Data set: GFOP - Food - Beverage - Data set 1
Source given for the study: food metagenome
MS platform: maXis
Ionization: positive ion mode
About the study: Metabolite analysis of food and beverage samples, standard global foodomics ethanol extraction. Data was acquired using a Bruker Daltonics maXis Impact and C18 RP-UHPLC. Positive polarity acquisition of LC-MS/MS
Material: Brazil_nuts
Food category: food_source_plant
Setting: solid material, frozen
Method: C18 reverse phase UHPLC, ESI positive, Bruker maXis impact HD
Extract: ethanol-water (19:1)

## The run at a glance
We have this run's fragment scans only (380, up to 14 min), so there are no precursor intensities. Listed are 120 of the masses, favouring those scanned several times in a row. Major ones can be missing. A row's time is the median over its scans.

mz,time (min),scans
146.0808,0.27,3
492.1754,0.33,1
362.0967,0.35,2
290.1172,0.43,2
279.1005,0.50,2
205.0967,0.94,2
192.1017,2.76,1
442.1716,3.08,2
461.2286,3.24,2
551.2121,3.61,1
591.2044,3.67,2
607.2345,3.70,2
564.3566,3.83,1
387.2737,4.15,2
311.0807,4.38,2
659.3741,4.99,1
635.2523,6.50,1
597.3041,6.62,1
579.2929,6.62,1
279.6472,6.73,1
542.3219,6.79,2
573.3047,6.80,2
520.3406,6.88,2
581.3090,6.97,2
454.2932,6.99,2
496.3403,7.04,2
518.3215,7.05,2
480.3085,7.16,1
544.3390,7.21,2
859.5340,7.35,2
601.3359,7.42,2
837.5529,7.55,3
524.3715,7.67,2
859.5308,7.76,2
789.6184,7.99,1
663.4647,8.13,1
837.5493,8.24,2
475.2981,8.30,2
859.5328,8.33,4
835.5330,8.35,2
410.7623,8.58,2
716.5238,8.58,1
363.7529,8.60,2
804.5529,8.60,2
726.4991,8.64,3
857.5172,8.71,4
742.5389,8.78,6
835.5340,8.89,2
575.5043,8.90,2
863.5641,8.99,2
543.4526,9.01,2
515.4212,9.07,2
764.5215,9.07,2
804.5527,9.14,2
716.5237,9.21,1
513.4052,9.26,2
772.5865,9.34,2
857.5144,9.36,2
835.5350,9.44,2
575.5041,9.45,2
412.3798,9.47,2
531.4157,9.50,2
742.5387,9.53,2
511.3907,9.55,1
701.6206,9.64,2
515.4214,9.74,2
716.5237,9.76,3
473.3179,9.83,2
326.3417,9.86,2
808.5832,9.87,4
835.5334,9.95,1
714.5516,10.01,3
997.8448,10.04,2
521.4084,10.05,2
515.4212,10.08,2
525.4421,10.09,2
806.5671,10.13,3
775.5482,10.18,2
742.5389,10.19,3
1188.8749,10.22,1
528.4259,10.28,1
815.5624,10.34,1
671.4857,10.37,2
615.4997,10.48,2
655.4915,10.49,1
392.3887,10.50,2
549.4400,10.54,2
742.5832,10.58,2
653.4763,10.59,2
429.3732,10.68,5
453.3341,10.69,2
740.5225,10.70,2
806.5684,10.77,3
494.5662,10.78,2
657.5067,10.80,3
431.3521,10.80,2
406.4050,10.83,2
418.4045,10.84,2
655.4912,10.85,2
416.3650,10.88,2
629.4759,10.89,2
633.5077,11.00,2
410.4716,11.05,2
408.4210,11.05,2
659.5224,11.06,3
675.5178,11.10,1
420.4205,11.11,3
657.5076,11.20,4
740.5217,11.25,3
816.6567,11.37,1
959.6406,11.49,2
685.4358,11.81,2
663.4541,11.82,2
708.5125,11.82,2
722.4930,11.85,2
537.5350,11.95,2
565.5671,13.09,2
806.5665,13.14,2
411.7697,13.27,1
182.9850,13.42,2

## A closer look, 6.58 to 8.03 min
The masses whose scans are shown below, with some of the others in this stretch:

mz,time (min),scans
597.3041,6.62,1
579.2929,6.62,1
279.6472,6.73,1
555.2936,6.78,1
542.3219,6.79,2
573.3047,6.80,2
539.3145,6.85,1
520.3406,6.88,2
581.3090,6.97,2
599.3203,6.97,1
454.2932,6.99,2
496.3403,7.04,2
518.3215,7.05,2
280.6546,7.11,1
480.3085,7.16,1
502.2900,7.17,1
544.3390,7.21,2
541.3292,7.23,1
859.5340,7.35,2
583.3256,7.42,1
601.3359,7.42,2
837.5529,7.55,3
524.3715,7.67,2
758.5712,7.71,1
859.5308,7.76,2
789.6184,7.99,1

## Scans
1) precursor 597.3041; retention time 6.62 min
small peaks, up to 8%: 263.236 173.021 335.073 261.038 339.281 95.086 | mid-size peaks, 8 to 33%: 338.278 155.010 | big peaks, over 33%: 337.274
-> Tentatively the lipid LPI 18:2 (C27H49O12P, [M+H]+). Estimated probability 0.67.
Peaks:
  337.274 C21H37O3+
  335.073 C9H20O11P+
  263.236 C18H31O+
  173.021 C3H10O6P+
  155.010 C3H8O5P+

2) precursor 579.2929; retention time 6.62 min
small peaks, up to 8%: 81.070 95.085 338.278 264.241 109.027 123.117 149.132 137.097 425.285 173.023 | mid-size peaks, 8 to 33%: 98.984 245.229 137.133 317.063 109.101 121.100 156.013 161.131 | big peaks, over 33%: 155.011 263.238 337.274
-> Comes out with scan 1, and together they fit one molecule, C27H49O12P, as [M+H]+ there and [M+H-H2O]+ here. That would make the ion C27H48O11P+.
Peaks:
  337.274 C21H37O3+
  161.131 C12H17+
  155.011 C3H8O5P+
  149.132 C11H17+
  123.117 C9H15+
  109.101 C8H13+
  109.027 C6H5O2+
  98.984 H4O4P+
  95.085 C7H11+
  81.070 C6H9+

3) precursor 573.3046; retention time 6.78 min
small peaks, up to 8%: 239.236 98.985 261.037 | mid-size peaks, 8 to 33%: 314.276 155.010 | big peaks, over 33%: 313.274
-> Likely the lipid LPI 16:0 (C25H49O12P, [M+H]+). Estimated probability 0.90.
Peaks:
  313.274 C19H37O3+
  239.236 C16H31O+
  155.010 C3H8O5P+
  98.985 H4O4P+

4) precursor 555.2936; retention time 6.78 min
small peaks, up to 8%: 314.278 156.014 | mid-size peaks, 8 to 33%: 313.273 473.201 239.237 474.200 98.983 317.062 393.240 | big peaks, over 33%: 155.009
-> Likely the lipid LPI 16:0 (C25H49O12P, [M+H-H2O]+). Estimated probability 0.74.
Peaks:
  393.240 C19H38O6P+
  317.062 C9H18O10P+
  313.273 C19H37O3+
  239.237 C16H31O+
  155.009 C3H8O5P+
  98.983 H4O4P+

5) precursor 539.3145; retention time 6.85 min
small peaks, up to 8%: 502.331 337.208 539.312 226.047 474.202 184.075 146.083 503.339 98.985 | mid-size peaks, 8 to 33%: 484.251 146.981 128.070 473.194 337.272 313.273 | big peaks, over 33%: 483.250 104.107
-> Losses from the precursor: C4H8 to 483.250. Fragments with one fitting formula: 104.107 C5H14NO+. Commonly read as 104.107 (choline), though other structures fit. No formula scored well. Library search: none.

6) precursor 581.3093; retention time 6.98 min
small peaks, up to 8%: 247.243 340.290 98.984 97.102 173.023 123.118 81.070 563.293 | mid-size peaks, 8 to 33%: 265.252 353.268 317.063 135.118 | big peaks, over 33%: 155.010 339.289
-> Tentatively the lipid LPI 18:1 (C27H51O12P, [M+H-H2O]+). Estimated probability 0.53.
Peaks:
  353.268 C21H37O4+
  339.289 C21H39O3+
  317.063 C9H18O10P+
  265.252 C18H33O+
  247.243 C18H31+
  155.010 C3H8O5P+
  98.984 H4O4P+
  97.102 C7H13+
  81.070 C6H9+

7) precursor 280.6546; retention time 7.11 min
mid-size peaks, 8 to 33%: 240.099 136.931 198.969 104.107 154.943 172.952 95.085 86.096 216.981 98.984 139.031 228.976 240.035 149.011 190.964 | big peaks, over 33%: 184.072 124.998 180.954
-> Reads as inorganic or metal-containing ion. This scan alone may not settle the call. Estimated probability 0.68.

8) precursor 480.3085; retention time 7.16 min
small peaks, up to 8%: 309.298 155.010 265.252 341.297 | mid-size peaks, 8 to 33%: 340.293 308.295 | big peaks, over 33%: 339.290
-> [M+H]+ of LPE 18:1, C23H46NO7P (rule-based lipid annotation).
Peaks:
  339.290 C21H39O3+
  308.295 C20H38NO+
  155.010 C3H8O5P+

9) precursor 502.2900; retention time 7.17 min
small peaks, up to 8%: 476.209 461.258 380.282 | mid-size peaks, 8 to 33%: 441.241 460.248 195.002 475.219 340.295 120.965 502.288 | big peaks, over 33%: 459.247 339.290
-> Appears at about the same time as scan 8, and the two masses fit one molecule, C23H46NO7P, as [M+H]+ there and [M+Na]+ here. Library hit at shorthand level: LPE 18:1 | C23H46NO7P | [M+Na]+. Class: lysophosphatidylethanolamine.
Peaks:
  502.288 C23H46NNaO7P+ precursor
  459.247 C21H41NaO7P+ (C2H5N lost)
  339.290 C21H39O3+
  195.002 C3H9NaO6P+

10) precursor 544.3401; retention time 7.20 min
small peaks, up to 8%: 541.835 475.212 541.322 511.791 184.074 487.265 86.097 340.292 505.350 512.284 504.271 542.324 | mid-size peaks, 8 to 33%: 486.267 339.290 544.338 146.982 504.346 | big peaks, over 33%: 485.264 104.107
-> C26H52NNaO7P+; most likely C26H52NO7P as [M+Na]+. No structure assigned. Estimated probability 0.99. Likely class: Glycerophospholipids.
Peaks:
  544.338 C26H52NNaO7P+ precursor
  504.346 C26H51NO6P+ (HNaO lost)
  485.264 C23H43NaO7P+ (C3H9N lost)
  339.290 C21H39O3+
  146.982 C2H5NaO4P+
  104.107 C5H14NO+
  86.097 C5H12N+

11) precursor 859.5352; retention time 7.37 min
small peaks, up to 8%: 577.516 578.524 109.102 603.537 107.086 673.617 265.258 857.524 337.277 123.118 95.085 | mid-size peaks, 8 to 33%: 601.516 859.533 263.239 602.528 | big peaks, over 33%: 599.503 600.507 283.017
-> Tentatively the lipid PI 36:4 (C45H79O13P, [M+H]+). Estimated probability 0.52.
Peaks:
  859.533 C45H80O13P+ precursor
  603.537 C39H71O4+
  601.516 C39H69O4+
  599.503 C39H67O4+
  577.516 C37H69O4+
  107.086 C8H11+

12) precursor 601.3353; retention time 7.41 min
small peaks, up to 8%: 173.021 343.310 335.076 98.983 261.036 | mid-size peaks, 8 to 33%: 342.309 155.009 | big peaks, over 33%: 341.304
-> Likely the lipid LPI 18:0 (C27H53O12P, [M+H]+). Estimated probability 0.78.
Peaks:
  341.304 C21H41O3+
  155.009 C3H8O5P+

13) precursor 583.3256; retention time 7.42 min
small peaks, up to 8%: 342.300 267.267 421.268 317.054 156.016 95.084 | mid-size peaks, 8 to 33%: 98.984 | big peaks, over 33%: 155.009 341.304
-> Likely the lipid LPI 18:0 (C27H53O12P, [M+H-H2O]+). Estimated probability 0.77.
Peaks:
  421.268 C21H42O6P+
  341.304 C21H41O3+
  267.267 C18H35O+
  155.009 C3H8O5P+
  98.984 H4O4P+

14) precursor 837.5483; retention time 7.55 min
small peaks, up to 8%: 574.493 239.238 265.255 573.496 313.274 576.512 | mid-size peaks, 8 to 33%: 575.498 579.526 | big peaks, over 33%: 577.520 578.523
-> C43H82O13P+; most likely C43H81O13P as [M+H]+. No structure assigned. Estimated probability 0.99.
Peaks:
  577.520 C37H69O4+
  313.274 C19H37O3+

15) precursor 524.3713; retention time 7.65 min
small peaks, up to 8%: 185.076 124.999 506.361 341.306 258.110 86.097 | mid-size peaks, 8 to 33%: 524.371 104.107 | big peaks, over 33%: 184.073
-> Lipid: LPC 18:0 (C26H54NO7P, [M+H]+).
Peaks:
  524.371 C26H55NO7P+ precursor
  506.361 C26H53NO6P+ (H2O lost)
  341.306 C21H41O3+
  184.073 C5H15NO4P+
  124.999 C2H6O4P+
  104.107 C5H14NO+

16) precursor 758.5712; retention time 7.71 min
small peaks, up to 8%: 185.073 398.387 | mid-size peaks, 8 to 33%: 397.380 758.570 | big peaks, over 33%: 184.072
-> [M+H]+ of PC 34:2, C42H80NO8P (rule-based lipid annotation). Only the total of carbons and double bonds is known.
Peaks:
  758.570 C42H81NO8P+ precursor
  397.380 C29H49+
  184.072 C5H15NO4P+

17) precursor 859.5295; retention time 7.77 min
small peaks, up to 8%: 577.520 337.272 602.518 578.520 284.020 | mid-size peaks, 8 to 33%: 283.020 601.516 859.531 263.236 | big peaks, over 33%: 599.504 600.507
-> Tentatively the lipid PI 36:4 (C45H79O13P, [M+H]+). Estimated probability 0.52.
Peaks:
  859.531 C45H80O13P+ precursor
  601.516 C39H69O4+
  599.504 C39H67O4+
  577.520 C37H69O4+
  337.272 C21H37O3+
  283.020 C8H12O9P+
  263.236 C18H31O+

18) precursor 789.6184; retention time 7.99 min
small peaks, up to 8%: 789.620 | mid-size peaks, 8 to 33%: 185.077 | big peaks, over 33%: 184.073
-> Likely the lipid PC 36:1 (C44H86NO8P, [M+H]+). The selected precursor is its M+1 isotope peak. Estimated probability 0.72.

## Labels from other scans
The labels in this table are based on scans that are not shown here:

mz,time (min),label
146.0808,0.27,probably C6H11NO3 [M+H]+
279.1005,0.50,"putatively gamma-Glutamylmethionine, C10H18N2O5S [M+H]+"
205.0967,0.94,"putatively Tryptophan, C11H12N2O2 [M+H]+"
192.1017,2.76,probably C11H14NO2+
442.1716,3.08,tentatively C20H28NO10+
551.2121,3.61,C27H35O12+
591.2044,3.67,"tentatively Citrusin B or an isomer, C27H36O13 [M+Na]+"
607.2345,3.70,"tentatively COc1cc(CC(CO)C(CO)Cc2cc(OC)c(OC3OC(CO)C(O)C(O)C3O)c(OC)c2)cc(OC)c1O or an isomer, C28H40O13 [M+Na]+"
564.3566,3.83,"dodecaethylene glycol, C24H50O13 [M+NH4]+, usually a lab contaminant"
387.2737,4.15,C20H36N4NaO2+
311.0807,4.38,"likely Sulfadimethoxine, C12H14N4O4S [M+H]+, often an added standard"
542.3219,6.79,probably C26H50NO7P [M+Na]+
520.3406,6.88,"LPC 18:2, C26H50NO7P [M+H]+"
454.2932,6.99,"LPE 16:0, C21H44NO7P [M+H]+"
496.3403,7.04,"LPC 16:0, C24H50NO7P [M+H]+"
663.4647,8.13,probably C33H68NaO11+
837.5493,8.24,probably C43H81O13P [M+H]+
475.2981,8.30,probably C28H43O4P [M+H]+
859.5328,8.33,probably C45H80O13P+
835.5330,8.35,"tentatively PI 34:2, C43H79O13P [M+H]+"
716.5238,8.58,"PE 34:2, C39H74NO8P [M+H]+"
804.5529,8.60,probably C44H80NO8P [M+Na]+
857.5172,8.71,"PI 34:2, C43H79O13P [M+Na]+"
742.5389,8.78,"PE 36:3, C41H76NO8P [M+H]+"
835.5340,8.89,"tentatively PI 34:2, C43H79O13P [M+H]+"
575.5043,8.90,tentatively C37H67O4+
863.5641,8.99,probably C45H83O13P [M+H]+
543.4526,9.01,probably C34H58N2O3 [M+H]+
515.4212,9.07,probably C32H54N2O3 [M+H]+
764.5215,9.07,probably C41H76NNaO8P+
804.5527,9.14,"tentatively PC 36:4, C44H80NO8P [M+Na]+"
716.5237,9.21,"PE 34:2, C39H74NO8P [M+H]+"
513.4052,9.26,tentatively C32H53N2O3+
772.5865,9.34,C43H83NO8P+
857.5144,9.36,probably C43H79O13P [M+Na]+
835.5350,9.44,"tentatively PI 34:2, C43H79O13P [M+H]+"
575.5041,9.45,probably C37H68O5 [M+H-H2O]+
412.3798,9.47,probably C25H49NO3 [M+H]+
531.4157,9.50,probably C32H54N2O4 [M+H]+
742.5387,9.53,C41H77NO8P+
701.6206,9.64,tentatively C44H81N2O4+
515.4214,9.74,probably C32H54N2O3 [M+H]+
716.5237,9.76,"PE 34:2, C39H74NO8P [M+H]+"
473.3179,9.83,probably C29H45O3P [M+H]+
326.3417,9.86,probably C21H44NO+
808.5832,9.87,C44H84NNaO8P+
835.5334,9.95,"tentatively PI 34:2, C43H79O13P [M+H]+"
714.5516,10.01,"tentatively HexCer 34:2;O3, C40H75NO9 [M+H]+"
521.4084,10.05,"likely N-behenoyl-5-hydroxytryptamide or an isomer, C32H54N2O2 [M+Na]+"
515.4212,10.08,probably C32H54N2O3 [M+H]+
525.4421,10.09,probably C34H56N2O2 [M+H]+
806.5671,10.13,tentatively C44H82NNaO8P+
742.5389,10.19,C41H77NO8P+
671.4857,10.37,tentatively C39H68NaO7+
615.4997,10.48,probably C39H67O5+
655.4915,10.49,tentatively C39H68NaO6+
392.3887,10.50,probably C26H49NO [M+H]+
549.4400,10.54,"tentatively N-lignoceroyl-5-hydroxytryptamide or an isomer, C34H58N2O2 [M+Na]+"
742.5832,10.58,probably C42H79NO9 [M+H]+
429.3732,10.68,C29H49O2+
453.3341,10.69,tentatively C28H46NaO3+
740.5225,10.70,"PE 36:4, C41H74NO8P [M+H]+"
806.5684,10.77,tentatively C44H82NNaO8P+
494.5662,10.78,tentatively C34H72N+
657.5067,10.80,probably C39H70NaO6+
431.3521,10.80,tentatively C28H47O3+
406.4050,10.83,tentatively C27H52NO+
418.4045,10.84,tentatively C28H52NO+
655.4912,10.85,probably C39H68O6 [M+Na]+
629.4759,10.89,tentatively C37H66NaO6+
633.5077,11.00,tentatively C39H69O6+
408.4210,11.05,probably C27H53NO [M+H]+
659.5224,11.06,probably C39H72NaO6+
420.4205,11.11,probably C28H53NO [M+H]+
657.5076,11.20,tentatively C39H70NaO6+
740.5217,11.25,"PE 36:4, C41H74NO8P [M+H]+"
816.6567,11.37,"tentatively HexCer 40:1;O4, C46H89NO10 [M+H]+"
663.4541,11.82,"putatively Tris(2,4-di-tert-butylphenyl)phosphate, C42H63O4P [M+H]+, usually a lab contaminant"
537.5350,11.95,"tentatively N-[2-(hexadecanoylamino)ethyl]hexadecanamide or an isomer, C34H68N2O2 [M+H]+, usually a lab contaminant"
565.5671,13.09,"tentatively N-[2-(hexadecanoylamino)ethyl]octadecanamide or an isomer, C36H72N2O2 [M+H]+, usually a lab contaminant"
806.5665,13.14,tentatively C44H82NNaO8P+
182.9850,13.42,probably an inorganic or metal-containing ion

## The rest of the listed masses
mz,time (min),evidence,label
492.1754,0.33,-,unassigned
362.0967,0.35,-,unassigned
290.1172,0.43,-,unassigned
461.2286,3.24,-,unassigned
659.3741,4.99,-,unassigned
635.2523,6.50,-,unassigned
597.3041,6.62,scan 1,"tentatively LPI 18:2, C27H49O12P [M+H]+"
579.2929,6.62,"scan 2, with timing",probably [M+H-H2O]+ of the molecule that gives 597.3041 (tentatively LPI 18:2)
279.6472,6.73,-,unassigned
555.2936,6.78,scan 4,"likely LPI 16:0, C25H49O12P [M+H-H2O]+"
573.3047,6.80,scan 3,"likely LPI 16:0, C25H49O12P [M+H]+"
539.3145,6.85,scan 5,unassigned
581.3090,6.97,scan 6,"tentatively LPI 18:1, C27H51O12P [M+H-H2O]+"
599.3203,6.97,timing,probably [M+H]+ of the molecule that gives 581.3090 (tentatively LPI 18:1)
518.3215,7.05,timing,probably [M+Na]+ of the molecule that gives 496.3403 (LPC 16:0)
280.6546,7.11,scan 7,probably an inorganic or metal-containing ion
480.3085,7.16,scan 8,"LPE 18:1, C23H46NO7P [M+H]+"
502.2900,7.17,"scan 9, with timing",probably [M+Na]+ of the molecule that gives 480.3085 (LPE 18:1)
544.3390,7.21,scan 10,probably C26H52NO7P [M+Na]+
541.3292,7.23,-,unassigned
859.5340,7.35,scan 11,"tentatively PI 36:4, C45H79O13P [M+H]+"
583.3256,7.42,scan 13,"likely LPI 18:0, C27H53O12P [M+H-H2O]+"
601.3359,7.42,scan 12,"likely LPI 18:0, C27H53O12P [M+H]+"
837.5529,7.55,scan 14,probably C43H81O13P [M+H]+
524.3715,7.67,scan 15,"LPC 18:0, C26H54NO7P [M+H]+"
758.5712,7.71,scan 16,"PC 34:2, C42H80NO8P [M+H]+"
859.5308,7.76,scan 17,"tentatively PI 36:4, C45H79O13P [M+H]+"
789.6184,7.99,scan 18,perhaps an isotope peak of C44H87NO8P+
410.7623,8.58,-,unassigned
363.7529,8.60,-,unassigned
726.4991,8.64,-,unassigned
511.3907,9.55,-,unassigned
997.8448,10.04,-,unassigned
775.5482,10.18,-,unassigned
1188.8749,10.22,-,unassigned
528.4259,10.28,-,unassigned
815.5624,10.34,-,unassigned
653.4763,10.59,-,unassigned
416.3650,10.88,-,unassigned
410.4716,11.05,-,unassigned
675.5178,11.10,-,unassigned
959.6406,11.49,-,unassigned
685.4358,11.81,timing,"probably [M+Na]+ of the molecule that gives 663.4541 (putatively Tris(2,4-di-tert-butylphenyl)phosphate), usually a lab contaminant"
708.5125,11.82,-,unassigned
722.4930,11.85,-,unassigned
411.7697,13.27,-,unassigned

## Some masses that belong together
- At 6.62 min, 2 masses probably come from one molecule, tentatively LPI 18:2 (C27H49O12P): 597.3041 [M+H]+ and 579.2929 [M+H-H2O]+.
- At 6.97 min, 2 masses probably come from one molecule, tentatively LPI 18:1 (C27H51O12P): 581.3090 [M+H-H2O]+ and 599.3203 [M+H]+.
- At 7.04 min, 2 masses probably come from one molecule, LPC 16:0 (C24H50NO7P): 496.3403 [M+H]+ and 518.3215 [M+Na]+.
- At 7.16 min, 2 masses probably come from one molecule, LPE 18:1 (C23H46NO7P): 480.3085 [M+H]+ and 502.2900 [M+Na]+.
- At 11.82 min, 2 masses probably come from one molecule, putatively Tris(2,4-di-tert-butylphenyl)phosphate (C42H63O4P), usually a lab contaminant: 663.4541 [M+H]+ and 685.4358 [M+Na]+.